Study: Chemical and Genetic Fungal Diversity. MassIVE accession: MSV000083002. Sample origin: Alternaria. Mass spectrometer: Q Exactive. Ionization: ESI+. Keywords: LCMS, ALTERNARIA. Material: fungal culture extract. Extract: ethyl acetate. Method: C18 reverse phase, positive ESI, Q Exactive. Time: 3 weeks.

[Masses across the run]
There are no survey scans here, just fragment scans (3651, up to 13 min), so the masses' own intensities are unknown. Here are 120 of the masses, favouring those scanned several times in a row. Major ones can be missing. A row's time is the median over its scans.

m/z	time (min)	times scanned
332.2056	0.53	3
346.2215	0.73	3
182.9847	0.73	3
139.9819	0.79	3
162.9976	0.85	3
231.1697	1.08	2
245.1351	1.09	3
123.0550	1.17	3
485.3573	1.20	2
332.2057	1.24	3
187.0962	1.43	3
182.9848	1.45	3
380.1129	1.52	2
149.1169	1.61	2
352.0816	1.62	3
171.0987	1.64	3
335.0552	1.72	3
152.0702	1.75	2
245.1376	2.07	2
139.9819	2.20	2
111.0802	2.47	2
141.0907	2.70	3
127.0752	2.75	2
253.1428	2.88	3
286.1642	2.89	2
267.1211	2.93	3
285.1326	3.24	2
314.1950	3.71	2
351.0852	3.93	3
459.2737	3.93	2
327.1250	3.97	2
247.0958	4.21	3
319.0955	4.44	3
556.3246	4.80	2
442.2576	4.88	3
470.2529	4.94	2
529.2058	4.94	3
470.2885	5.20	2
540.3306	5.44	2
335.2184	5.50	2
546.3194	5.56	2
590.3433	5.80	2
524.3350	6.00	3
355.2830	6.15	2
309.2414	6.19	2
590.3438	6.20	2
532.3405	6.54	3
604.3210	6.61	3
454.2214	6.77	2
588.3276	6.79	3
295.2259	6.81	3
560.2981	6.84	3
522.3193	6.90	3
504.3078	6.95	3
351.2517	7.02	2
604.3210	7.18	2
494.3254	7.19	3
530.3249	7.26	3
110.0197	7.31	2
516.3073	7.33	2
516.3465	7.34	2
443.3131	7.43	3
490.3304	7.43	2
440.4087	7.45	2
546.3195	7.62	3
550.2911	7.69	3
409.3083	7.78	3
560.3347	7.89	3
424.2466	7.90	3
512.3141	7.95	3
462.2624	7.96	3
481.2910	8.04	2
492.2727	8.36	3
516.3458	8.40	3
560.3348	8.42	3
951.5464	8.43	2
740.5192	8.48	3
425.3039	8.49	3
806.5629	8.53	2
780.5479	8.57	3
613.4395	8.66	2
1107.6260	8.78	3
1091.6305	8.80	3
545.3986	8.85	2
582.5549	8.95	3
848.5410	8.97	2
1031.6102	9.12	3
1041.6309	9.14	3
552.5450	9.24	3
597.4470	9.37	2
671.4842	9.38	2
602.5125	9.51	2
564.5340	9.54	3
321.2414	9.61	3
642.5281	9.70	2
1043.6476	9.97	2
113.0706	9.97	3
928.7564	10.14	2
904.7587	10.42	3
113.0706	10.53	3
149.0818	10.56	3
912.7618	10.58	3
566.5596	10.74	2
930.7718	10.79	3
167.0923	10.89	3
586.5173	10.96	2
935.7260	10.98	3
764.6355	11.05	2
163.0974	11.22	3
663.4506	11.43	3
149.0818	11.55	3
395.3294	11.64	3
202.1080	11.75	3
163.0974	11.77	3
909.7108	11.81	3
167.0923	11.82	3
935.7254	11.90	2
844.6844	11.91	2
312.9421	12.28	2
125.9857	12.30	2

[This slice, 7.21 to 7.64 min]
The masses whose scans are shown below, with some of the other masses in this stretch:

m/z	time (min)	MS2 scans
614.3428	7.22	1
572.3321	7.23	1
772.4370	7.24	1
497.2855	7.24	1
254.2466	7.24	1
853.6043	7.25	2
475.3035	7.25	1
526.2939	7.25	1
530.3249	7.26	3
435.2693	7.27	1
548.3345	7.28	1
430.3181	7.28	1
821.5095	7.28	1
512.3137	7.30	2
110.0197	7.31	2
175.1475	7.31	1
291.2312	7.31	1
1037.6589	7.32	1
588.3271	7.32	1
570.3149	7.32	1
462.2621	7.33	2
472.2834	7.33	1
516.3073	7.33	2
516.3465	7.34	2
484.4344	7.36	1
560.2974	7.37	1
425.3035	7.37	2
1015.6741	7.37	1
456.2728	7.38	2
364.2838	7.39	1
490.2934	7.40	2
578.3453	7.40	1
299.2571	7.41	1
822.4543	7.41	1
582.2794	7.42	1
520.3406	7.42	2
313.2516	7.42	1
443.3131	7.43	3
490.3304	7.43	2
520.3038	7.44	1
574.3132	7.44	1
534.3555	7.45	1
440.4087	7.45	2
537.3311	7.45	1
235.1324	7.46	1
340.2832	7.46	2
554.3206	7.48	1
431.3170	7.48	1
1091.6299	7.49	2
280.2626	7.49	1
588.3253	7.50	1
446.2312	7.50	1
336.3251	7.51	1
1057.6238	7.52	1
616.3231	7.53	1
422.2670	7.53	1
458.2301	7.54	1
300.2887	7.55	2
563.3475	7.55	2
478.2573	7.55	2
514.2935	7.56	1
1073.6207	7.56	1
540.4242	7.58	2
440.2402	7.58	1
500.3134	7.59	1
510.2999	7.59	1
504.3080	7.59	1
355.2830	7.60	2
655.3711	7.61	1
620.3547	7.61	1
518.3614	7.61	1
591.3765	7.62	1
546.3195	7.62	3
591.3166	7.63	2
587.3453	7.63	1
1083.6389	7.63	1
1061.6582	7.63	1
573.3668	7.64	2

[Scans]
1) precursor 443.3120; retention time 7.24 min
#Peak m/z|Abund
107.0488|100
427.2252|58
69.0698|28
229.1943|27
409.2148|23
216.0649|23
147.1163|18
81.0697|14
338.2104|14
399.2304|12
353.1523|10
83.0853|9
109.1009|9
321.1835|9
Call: By mass alone: 109.1009 C8H13+, 107.0488 C7H7O+, 83.0853 C6H11+, 81.0697 C6H9+, 69.0698 C5H9+.

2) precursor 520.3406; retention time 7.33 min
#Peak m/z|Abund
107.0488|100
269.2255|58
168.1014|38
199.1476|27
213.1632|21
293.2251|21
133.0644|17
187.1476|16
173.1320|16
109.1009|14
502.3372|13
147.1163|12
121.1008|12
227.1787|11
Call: Tentative formulas, best first: C33H46NO4+, score 0.83. Under C33H46NO4+: assigned product ions: 293.2251 C22H29+, 269.2255 C20H29+, 227.1787 C17H23+, 213.1632 C16H21+, 199.1476 C15H19+, 187.1476 C14H19+, 173.1320 C13H17+, 168.1014 C9H14NO2+, 133.0644 C9H9O+, 109.1009 C8H13+, 107.0488 C7H7O+.

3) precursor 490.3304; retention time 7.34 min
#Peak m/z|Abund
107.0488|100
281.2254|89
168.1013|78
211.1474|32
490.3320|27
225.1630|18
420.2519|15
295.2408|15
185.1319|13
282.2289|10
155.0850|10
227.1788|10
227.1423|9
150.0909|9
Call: Tentative formulas, best first: C32H44NO3+, score 0.85. The first would be C32H43NO3 as [M+H]+. Under C32H44NO3+: assigned ions: 420.2519 C27H34NO3+, 295.2408 C22H31+, 281.2254 C21H29+, 227.1788 C17H23+, 227.1423 C16H19O+, 225.1630 C17H21+, 211.1474 C16H19+, 185.1319 C14H17+, 168.1013 C9H14NO2+, 155.0850 C12H11+, 150.0909 C9H12NO+, 107.0488 C7H7O+.

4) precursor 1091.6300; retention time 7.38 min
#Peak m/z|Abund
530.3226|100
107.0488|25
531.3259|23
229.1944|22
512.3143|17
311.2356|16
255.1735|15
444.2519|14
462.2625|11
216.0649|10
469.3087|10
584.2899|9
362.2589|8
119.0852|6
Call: Likely formula C34H43NO5 ([2M+H]+, ion C68H87N2O10+). Another ion of the same compound would help confirm this.
Annotated peaks: 512.3143 = C34H42NO3+; 469.3087 = C33H41O2+; 462.2625 = C29H36NO4+; 444.2519 = C29H34NO3+; 311.2356 = C22H31O+; 255.1735 = C18H23O+; 229.1944 = C17H25+; 216.0649 = C12H10NO3+; 119.0852 = C9H11+; 107.0488 = C7H7O+

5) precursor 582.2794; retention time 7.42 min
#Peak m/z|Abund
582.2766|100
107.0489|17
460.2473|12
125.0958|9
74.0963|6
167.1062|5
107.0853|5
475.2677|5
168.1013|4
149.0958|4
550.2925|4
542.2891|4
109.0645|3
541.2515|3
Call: By mass alone: 149.0958 C10H13O+, 125.0958 C8H13O+, 109.0645 C7H9O+, 107.0853 C8H11+, 107.0489 C7H7O+, 74.0963 C4H12N+. Tentative formulas, best first: C31H40N3O8+, score 0.08.

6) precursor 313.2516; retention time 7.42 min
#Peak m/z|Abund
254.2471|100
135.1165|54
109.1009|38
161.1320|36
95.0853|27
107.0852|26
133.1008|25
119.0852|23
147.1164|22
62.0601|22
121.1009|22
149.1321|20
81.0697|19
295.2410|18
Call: Ion formula C22H33O+; adduct and structure open.
Annotated peaks: 295.2410 = C22H31+; 161.1320 = C12H17+; 149.1321 = C11H17+; 135.1165 = C10H15+; 119.0852 = C9H11+; 109.1009 = C8H13+; 107.0852 = C8H11+; 95.0853 = C7H11+; 81.0697 = C6H9+

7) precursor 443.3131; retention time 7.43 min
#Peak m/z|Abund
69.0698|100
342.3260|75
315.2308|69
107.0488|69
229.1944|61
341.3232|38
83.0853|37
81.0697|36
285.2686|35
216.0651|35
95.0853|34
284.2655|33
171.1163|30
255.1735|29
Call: Best ion formula, uncertain: C28H43O4+. This scan alone may not settle the call.
Annotated peaks: 342.3260 = C25H42+•; 315.2308 = C21H31O2+; 255.1735 = C18H23O+; 229.1944 = C17H25+; 171.1163 = C13H15+; 107.0488 = C7H7O+; 95.0853 = C7H11+; 83.0853 = C6H11+; 81.0697 = C6H9+; 69.0698 = C5H9+

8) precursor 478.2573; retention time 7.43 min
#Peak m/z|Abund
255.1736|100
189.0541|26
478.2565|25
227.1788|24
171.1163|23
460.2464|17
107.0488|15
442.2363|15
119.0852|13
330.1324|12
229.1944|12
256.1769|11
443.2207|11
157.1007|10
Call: Ion formula C29H36NO5+; adduct and structure open.
Annotated peaks: 478.2565 = C29H36NO5+ (precursor); 460.2464 = C29H34NO4+; 443.2207 = C29H31O4+; 442.2363 = C29H32NO3+; 330.1324 = C18H20NO5+; 255.1736 = C18H23O+; 229.1944 = C17H25+; 227.1788 = C17H23+; 189.0541 = C11H9O3+; 171.1163 = C13H15+; 157.1007 = C12H13+; 119.0852 = C9H11+; 107.0488 = C7H7O+

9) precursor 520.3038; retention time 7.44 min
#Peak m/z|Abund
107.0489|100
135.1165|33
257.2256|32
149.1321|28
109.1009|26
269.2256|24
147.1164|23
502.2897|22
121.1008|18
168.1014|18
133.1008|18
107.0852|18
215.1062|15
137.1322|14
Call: Likely formula C32H41NO5 ([M+H]+, ion C32H42NO5+).
Annotated peaks: 269.2256 = C20H29+; 257.2256 = C19H29+; 215.1062 = C14H15O2+; 168.1014 = C9H14NO2+; 149.1321 = C11H17+; 137.1322 = C10H17+; 135.1165 = C10H15+; 109.1009 = C8H13+; 107.0852 = C8H11+; 107.0489 = C7H7O+

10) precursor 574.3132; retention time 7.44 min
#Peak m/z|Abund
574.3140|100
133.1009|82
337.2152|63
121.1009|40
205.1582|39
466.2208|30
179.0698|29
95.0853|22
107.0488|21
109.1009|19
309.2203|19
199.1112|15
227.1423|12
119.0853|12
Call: Tentative formulas, best first: C27H48N3O8S+, score 0.59; C35H44NO6+, score 0.37. The first would be C27H47N3O8S as [M+H]+. Under C27H48N3O8S+: assigned ions: 466.2208 C19H36N3O8S+, 337.2152 C15H33N2O4S+, 227.1423 C16H19O+, 205.1582 C14H21O+, 199.1112 C14H15O+, 179.0698 C10H11O3+, 119.0853 C9H11+, 109.1009 C8H13+, 107.0488 C7H7O+, 95.0853 C7H11+.

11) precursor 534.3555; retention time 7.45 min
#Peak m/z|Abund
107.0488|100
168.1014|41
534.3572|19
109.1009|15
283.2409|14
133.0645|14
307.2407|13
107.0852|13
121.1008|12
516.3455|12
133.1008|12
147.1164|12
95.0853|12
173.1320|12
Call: Losses from the precursor: H2O to 516.3455. Tentative formulas, best first: C34H48NO4+, score 0.90; C26H52N3O6S+, score 0.08. Under C34H48NO4+: assigned product ions: 516.3455 C34H46NO3+, 307.2407 C23H31+, 283.2409 C21H31+, 173.1320 C13H17+, 168.1014 C9H14NO2+, 133.0645 C9H9O+, 109.1009 C8H13+, 107.0852 C8H11+, 107.0488 C7H7O+, 95.0853 C7H11+.

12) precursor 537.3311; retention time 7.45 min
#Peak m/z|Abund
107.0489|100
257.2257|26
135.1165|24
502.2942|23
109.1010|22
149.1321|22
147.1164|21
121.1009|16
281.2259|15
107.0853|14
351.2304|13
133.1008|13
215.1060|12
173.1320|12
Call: Elutes with scan 9, and the two masses fit one molecule, C32H41NO5, as [M+H]+ there and [M+NH4]+ here. That would make the ion C32H45N2O5+.
Annotated peaks: 502.2942 = C32H40NO4+; 351.2304 = C24H31O2+; 281.2259 = C21H29+; 257.2257 = C19H29+; 215.1060 = C14H15O2+; 173.1320 = C13H17+; 149.1321 = C11H17+; 135.1165 = C10H15+; 109.1010 = C8H13+; 107.0853 = C8H11+; 107.0489 = C7H7O+

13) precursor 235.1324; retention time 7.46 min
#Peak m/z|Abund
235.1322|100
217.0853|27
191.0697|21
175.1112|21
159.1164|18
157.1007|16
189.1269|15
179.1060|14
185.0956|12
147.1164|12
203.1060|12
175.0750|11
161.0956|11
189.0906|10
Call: Likely formula C14H18O3 ([M+H]+, ion C14H19O3+).
Annotated peaks: 235.1322 = C14H19O3+ (precursor); 203.1060 = C13H15O2+; 191.0697 = C11H11O3+; 189.1269 = C13H17O+; 189.0906 = C12H13O2+; 185.0956 = C13H13O+; 179.1060 = C11H15O2+; 175.1112 = C12H15O+; 175.0750 = C11H11O2+; 161.0956 = C11H13O+; 159.1164 = C12H15+; 157.1007 = C12H13+
Chance of each structure for C14H18O3 [M+H]+: Phomenin B, CC=C(C)C=C(C)c1cc(OC)c(C)c(=O)o1, p=28%; CC=C(C)C=C(C)c1oc(=O)cc(OC)c1C, p=14%; CCC=C(C)C=Cc1cc(OC)c(C)c(=O)o1, p=4%; none of these, p=54%

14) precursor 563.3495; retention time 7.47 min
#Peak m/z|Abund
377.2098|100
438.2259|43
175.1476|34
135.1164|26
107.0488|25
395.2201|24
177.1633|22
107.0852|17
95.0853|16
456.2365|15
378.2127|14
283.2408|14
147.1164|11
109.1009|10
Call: By mass alone: 135.1164 C10H15+, 109.1009 C8H13+, 107.0852 C8H11+, 107.0488 C7H7O+, 95.0853 C7H11+.

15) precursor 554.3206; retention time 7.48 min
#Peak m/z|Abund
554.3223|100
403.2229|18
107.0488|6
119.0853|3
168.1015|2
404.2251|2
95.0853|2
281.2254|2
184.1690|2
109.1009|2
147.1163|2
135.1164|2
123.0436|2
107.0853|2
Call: Tentative formulas, best first: C31H44N3O6+, score 0.62; C29H49NO7P+, score 0.38. The first would be C31H43N3O6 as [M+H]+. Under C31H44N3O6+: fragment formulas: 403.2229 C22H31N2O5+, 281.2254 C21H29+, 184.1690 C11H22NO+, 168.1015 C9H14NO2+, 135.1164 C10H15+, 123.0436 C7H7O2+, 119.0853 C9H11+, 109.1009 C8H13+, 107.0853 C8H11+, 107.0488 C7H7O+, 95.0853 C7H11+.

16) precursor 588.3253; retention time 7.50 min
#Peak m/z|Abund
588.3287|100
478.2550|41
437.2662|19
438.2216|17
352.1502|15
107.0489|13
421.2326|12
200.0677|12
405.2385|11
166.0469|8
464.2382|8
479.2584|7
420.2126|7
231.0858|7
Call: By mass alone: 107.0489 C7H7O+. Tentative formulas, best first: C31H46N3O8+, score 0.43.

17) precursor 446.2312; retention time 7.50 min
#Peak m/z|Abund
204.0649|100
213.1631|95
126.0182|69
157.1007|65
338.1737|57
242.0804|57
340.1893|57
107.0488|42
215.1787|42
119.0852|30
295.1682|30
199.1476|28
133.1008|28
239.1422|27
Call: Likely formula C28H31NO4 ([M+H]+, ion C28H32NO4+).
Annotated peaks: 340.1893 = C21H26NO3+; 338.1737 = C21H24NO3+; 295.1682 = C20H23O2+; 242.0804 = C14H12NO3+; 239.1422 = C17H19O+; 215.1787 = C16H23+; 213.1631 = C16H21+; 204.0649 = C11H10NO3+; 199.1476 = C15H19+; 157.1007 = C12H13+; 126.0182 = C5H4NO3+; 119.0852 = C9H11+; 107.0488 = C7H7O+
Chance of each structure for C28H31NO4 [M+H]+: Hirsutellone A, C=CC1C=CC2C3CC(C)CCC3C3Oc4ccc(cc4)CC4C(=O)NC(=O)C4C(=O)C1C23, p=23%; C=CC1C=CC2C3CC(C)CCC3C3Oc4ccc(cc4)CC4(O)C=C(C(=O)N4)C(=O)C1C23, p=9%; none of these, p=68%

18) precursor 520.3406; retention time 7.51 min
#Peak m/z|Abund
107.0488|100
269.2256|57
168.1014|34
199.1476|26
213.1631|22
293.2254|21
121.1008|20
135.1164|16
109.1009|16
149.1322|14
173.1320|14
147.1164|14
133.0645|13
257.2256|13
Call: Precursor ion composition C33H46NO4+; no structure assigned.
Annotated peaks: 293.2254 = C22H29+; 269.2256 = C20H29+; 257.2256 = C19H29+; 213.1631 = C16H21+; 199.1476 = C15H19+; 173.1320 = C13H17+; 168.1014 = C9H14NO2+; 149.1322 = C11H17+; 135.1164 = C10H15+; 133.0645 = C9H9O+; 109.1009 = C8H13+; 107.0488 = C7H7O+

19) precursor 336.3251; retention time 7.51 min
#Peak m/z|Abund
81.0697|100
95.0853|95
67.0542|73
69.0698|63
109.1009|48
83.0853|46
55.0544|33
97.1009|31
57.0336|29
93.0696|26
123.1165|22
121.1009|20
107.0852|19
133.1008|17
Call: Ion formula C22H42NO+; adduct and structure open.
Annotated peaks: 123.1165 = C9H15+; 109.1009 = C8H13+; 107.0852 = C8H11+; 97.1009 = C7H13+; 95.0853 = C7H11+; 93.0696 = C7H9+; 83.0853 = C6H11+; 81.0697 = C6H9+; 69.0698 = C5H9+; 67.0542 = C5H7+; 57.0336 = C3H5O+; 55.0544 = C4H7+

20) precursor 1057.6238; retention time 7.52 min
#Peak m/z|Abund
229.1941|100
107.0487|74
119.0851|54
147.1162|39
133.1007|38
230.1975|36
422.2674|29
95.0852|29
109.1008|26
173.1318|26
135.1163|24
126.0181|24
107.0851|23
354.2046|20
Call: By mass alone: 173.1318 C13H17+, 135.1163 C10H15+, 126.0181 C5H4NO3+, 119.0851 C9H11+, 109.1008 C8H13+, 107.0851 C8H11+, 107.0487 C7H7O+, 95.0852 C7H11+.

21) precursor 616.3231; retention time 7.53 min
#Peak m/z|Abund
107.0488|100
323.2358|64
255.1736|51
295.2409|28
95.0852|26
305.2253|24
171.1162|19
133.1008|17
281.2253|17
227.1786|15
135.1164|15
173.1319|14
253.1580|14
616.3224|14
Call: By mass alone: 173.1319 C13H17+, 171.1162 C13H15+, 135.1164 C10H15+, 107.0488 C7H7O+, 95.0852 C7H11+. Tentative formulas, best first: C37H46NO7+, score 0.25.

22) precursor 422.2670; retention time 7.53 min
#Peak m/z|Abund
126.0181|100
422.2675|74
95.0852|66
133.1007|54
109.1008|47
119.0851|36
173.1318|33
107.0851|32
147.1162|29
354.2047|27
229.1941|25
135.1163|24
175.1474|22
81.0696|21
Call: Ion formula C27H36NO3+; adduct and structure open.
Annotated peaks: 422.2675 = C27H36NO3+ (precursor); 354.2047 = C22H28NO3+; 229.1941 = C17H25+; 175.1474 = C13H19+; 173.1318 = C13H17+; 135.1163 = C10H15+; 126.0181 = C5H4NO3+; 119.0851 = C9H11+; 109.1008 = C8H13+; 107.0851 = C8H11+; 95.0852 = C7H11+; 81.0696 = C6H9+

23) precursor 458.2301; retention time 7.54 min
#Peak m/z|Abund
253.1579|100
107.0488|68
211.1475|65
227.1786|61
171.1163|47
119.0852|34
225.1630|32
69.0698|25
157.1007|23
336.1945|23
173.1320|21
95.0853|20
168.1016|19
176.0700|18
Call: By mass alone: 173.1320 C13H17+, 171.1163 C13H15+, 168.1016 C9H14NO2+, 157.1007 C12H13+, 119.0852 C9H11+, 107.0488 C7H7O+, 95.0853 C7H11+, 69.0698 C5H9+. Tentative formulas, best first: C21H36N3O6S+, score 0.37; C29H32NO4+, score 0.21.

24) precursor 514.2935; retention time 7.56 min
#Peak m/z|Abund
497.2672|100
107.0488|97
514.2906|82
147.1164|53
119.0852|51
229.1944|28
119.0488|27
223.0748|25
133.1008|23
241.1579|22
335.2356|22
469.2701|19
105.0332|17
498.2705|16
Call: Losses from the precursor: NH3 to 497.2672. Tentative formulas, best first: C33H40NO4+, score 0.67; C25H44N3O6S+, score 0.29. Under C33H40NO4+: fragments: 497.2672 C33H37O4+, 335.2356 C24H31O+, 241.1579 C17H21O+, 229.1944 C17H25+, 223.0748 C15H11O2+, 119.0852 C9H11+, 119.0488 C8H7O+, 107.0488 C7H7O+, 105.0332 C7H5O+.

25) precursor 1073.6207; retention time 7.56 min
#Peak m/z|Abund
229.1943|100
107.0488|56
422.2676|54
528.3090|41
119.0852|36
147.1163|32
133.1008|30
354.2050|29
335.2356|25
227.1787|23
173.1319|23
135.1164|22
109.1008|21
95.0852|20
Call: By mass alone: 173.1319 C13H17+, 135.1164 C10H15+, 119.0852 C9H11+, 109.1008 C8H13+, 107.0488 C7H7O+, 95.0852 C7H11+.

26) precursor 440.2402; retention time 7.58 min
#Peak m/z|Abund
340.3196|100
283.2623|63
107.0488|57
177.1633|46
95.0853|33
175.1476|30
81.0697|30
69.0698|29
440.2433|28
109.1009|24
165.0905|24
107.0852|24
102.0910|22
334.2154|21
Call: By mass alone: 109.1009 C8H13+, 107.0852 C8H11+, 107.0488 C7H7O+, 102.0910 C5H12NO+, 95.0853 C7H11+, 81.0697 C6H9+, 69.0698 C5H9+.

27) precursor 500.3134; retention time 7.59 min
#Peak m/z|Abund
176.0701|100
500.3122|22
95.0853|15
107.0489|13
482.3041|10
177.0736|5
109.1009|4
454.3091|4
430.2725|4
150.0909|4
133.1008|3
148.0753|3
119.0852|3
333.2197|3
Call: Tentative formulas, best first: C33H42NO3+, score 0.64; C25H46N3O5S+, score 0.36. Under C33H42NO3+: fragment formulas: 482.3041 C33H40NO2+, 454.3091 C32H40NO+, 176.0701 C10H10NO2+, 109.1009 C8H13+, 107.0489 C7H7O+, 95.0853 C7H11+.

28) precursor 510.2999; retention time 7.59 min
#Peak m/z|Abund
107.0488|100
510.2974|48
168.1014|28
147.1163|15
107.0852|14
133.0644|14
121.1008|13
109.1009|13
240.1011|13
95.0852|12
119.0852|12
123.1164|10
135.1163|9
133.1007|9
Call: Best ion formula, uncertain: C34H40NO3+. Another ion of the same compound would help confirm this.
Annotated peaks: 510.2974 = C34H40NO3+ (precursor); 240.1011 = C15H14NO2+; 168.1014 = C9H14NO2+; 135.1163 = C10H15+; 133.0644 = C9H9O+; 123.1164 = C9H15+; 119.0852 = C9H11+; 109.1009 = C8H13+; 107.0852 = C8H11+; 107.0488 = C7H7O+; 95.0852 = C7H11+

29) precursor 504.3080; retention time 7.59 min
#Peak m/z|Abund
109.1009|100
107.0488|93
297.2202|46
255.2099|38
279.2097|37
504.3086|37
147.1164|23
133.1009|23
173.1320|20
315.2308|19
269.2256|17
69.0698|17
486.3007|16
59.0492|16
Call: Likely formula C32H41NO4 ([M+H]+, ion C32H42NO4+). This scan alone may not settle the call.
Annotated peaks: 504.3086 = C32H42NO4+ (precursor); 486.3007 = C32H40NO3+; 315.2308 = C21H31O2+; 297.2202 = C21H29O+; 279.2097 = C21H27+; 269.2256 = C20H29+; 255.2099 = C19H27+; 173.1320 = C13H17+; 109.1009 = C8H13+; 107.0488 = C7H7O+; 69.0698 = C5H9+; 59.0492 = C3H7O+
Chance of each structure for C32H41NO4 [M+H]+: C=CC1(C)C=C(C)C2C3C(Oc4ccc(cc4)CC4(O)CC(C(=O)N4)C(=O)C31)C1C(C)CC(C)CC21C, p=18%; Phomopsichalasin, CC1=CC2(C)C3C(C)=CC4(C)CC(C)CCC4C3C(=O)C23C(O)=NC(O)(Cc2ccc(O)cc2)C3C1C, p=3%; none of these, p=79%

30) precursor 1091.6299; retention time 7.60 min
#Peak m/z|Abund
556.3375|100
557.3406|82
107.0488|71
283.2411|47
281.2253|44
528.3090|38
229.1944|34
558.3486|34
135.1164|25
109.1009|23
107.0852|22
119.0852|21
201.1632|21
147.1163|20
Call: Ion formula C68H87N2O10+; adduct and structure open. Another ion of the same compound would help confirm this.
Annotated peaks: 283.2411 = C21H31+; 281.2253 = C21H29+; 229.1944 = C17H25+; 201.1632 = C15H21+; 135.1164 = C10H15+; 119.0852 = C9H11+; 109.1009 = C8H13+; 107.0852 = C8H11+; 107.0488 = C7H7O+

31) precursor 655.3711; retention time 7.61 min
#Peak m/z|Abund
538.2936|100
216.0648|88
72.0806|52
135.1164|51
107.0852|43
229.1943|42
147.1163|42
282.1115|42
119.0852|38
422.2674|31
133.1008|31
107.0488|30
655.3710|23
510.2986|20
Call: By mass alone: 135.1164 C10H15+, 119.0852 C9H11+, 107.0852 C8H11+, 107.0488 C7H7O+, 72.0806 C4H10N+.

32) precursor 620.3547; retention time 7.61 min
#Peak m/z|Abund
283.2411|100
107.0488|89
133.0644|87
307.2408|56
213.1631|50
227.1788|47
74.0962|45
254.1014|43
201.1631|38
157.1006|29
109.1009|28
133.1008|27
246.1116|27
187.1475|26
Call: Tentative formulas, best first: C30H55NO10P+, score 0.61; C37H50NO7+, score 0.35. The first would be C30H54NO10P as [M+H]+. Under C30H55NO10P+: fragments: 307.2408 C23H31+, 283.2411 C21H31+, 254.1014 C12H16NO5+, 246.1116 C14H16NO3+, 227.1788 C17H23+, 213.1631 C16H21+, 201.1631 C15H21+, 187.1475 C14H19+, 157.1006 C12H13+, 133.0644 C9H9O+, 109.1009 C8H13+, 107.0488 C7H7O+, 74.0962 C4H12N+.

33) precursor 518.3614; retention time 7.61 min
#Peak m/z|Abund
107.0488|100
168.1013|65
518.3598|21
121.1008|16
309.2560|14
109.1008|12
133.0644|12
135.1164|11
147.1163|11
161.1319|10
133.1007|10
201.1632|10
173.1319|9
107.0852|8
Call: Tentative formulas, best first: C34H48NO3+, score 0.84. Under C34H48NO3+: fragments: 309.2560 C23H33+, 201.1632 C15H21+, 173.1319 C13H17+, 168.1013 C9H14NO2+, 161.1319 C12H17+, 135.1164 C10H15+, 133.0644 C9H9O+, 109.1008 C8H13+, 107.0852 C8H11+, 107.0488 C7H7O+.

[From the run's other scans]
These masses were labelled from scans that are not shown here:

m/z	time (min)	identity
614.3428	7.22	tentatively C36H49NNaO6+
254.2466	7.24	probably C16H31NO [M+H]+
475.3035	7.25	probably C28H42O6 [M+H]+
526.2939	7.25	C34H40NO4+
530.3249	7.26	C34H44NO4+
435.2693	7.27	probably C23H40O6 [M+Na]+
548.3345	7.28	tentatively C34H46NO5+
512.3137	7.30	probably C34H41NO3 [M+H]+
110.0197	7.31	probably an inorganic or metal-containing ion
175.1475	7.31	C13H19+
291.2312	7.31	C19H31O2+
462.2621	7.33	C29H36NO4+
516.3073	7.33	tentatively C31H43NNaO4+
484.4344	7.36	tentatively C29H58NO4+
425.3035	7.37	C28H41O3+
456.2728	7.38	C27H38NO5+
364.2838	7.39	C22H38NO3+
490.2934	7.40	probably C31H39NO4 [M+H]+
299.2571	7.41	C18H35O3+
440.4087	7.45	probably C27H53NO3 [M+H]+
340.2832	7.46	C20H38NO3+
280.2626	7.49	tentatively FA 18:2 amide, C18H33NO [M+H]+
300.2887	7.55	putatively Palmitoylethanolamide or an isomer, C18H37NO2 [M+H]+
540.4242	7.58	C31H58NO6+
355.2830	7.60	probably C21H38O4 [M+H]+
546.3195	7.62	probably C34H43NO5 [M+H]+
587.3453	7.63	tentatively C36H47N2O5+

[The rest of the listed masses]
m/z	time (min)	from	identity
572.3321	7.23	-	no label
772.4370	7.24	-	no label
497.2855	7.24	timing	probably [M+Na]+ of the molecule that gives 475.3035 (C28H42O6)
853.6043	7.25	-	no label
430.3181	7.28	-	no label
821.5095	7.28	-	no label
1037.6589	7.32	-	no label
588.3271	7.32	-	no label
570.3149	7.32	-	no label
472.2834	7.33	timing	probably [M+H-H2O]+ of the molecule that gives 490.2934 (C31H39NO4)
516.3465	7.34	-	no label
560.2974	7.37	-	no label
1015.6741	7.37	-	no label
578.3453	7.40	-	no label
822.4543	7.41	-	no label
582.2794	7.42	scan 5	no label
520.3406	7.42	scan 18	C33H46NO4+
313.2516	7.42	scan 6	C22H33O+
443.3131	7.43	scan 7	tentatively C28H43O4+
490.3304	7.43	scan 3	no label
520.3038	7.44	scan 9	probably C32H41NO5 [M+H]+
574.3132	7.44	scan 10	no label
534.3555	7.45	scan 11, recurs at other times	no label (perhaps background, or a peak's tail)
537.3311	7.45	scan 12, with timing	probably [M+NH4]+ of the molecule that gives 520.3038 (C32H41NO5)
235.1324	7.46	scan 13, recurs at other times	probably C14H18O3 [M+H]+ (perhaps background, or a peak's tail)
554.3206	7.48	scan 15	no label
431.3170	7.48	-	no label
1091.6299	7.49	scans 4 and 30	probably C34H43NO5 [2M+H]+
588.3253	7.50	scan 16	no label
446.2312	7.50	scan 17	probably C28H31NO4 [M+H]+
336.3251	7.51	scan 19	C22H42NO+
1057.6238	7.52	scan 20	no label
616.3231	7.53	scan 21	no label
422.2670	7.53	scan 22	C27H36NO3+
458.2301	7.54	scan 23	no label
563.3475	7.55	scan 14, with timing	probably [M+NH4]+ of the molecule that gives 546.3195 (C34H43NO5)
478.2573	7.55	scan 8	C29H36NO5+
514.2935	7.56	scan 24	no label
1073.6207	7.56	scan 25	no label
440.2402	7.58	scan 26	no label
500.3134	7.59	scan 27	no label
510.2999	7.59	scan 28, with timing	probably [M+H-2H2O]+ of the molecule that gives 546.3195 (C34H43NO5)
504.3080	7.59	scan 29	probably C32H41NO4 [M+H]+
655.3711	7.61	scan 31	no label
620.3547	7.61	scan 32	no label
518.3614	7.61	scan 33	no label
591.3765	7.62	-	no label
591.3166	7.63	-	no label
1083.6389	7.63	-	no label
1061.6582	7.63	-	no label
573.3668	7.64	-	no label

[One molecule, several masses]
- At 7.25 min, 2 masses probably come from one molecule, C28H42O6: 475.3035 [M+H]+ and 497.2855 [M+Na]+.
- At 7.40 min, 2 masses probably come from one molecule, C31H39NO4: 490.2934 [M+H]+ and 472.2834 [M+H-H2O]+.
- At 7.44 min, 2 masses probably come from one molecule, C32H41NO5: 520.3038 [M+H]+ and 537.3311 [M+NH4]+.
- At 7.62 min, 3 masses probably come from one molecule, C34H43NO5: 546.3195 [M+H]+, 563.3475 [M+NH4]+ and 510.2999 [M+H-2H2O]+.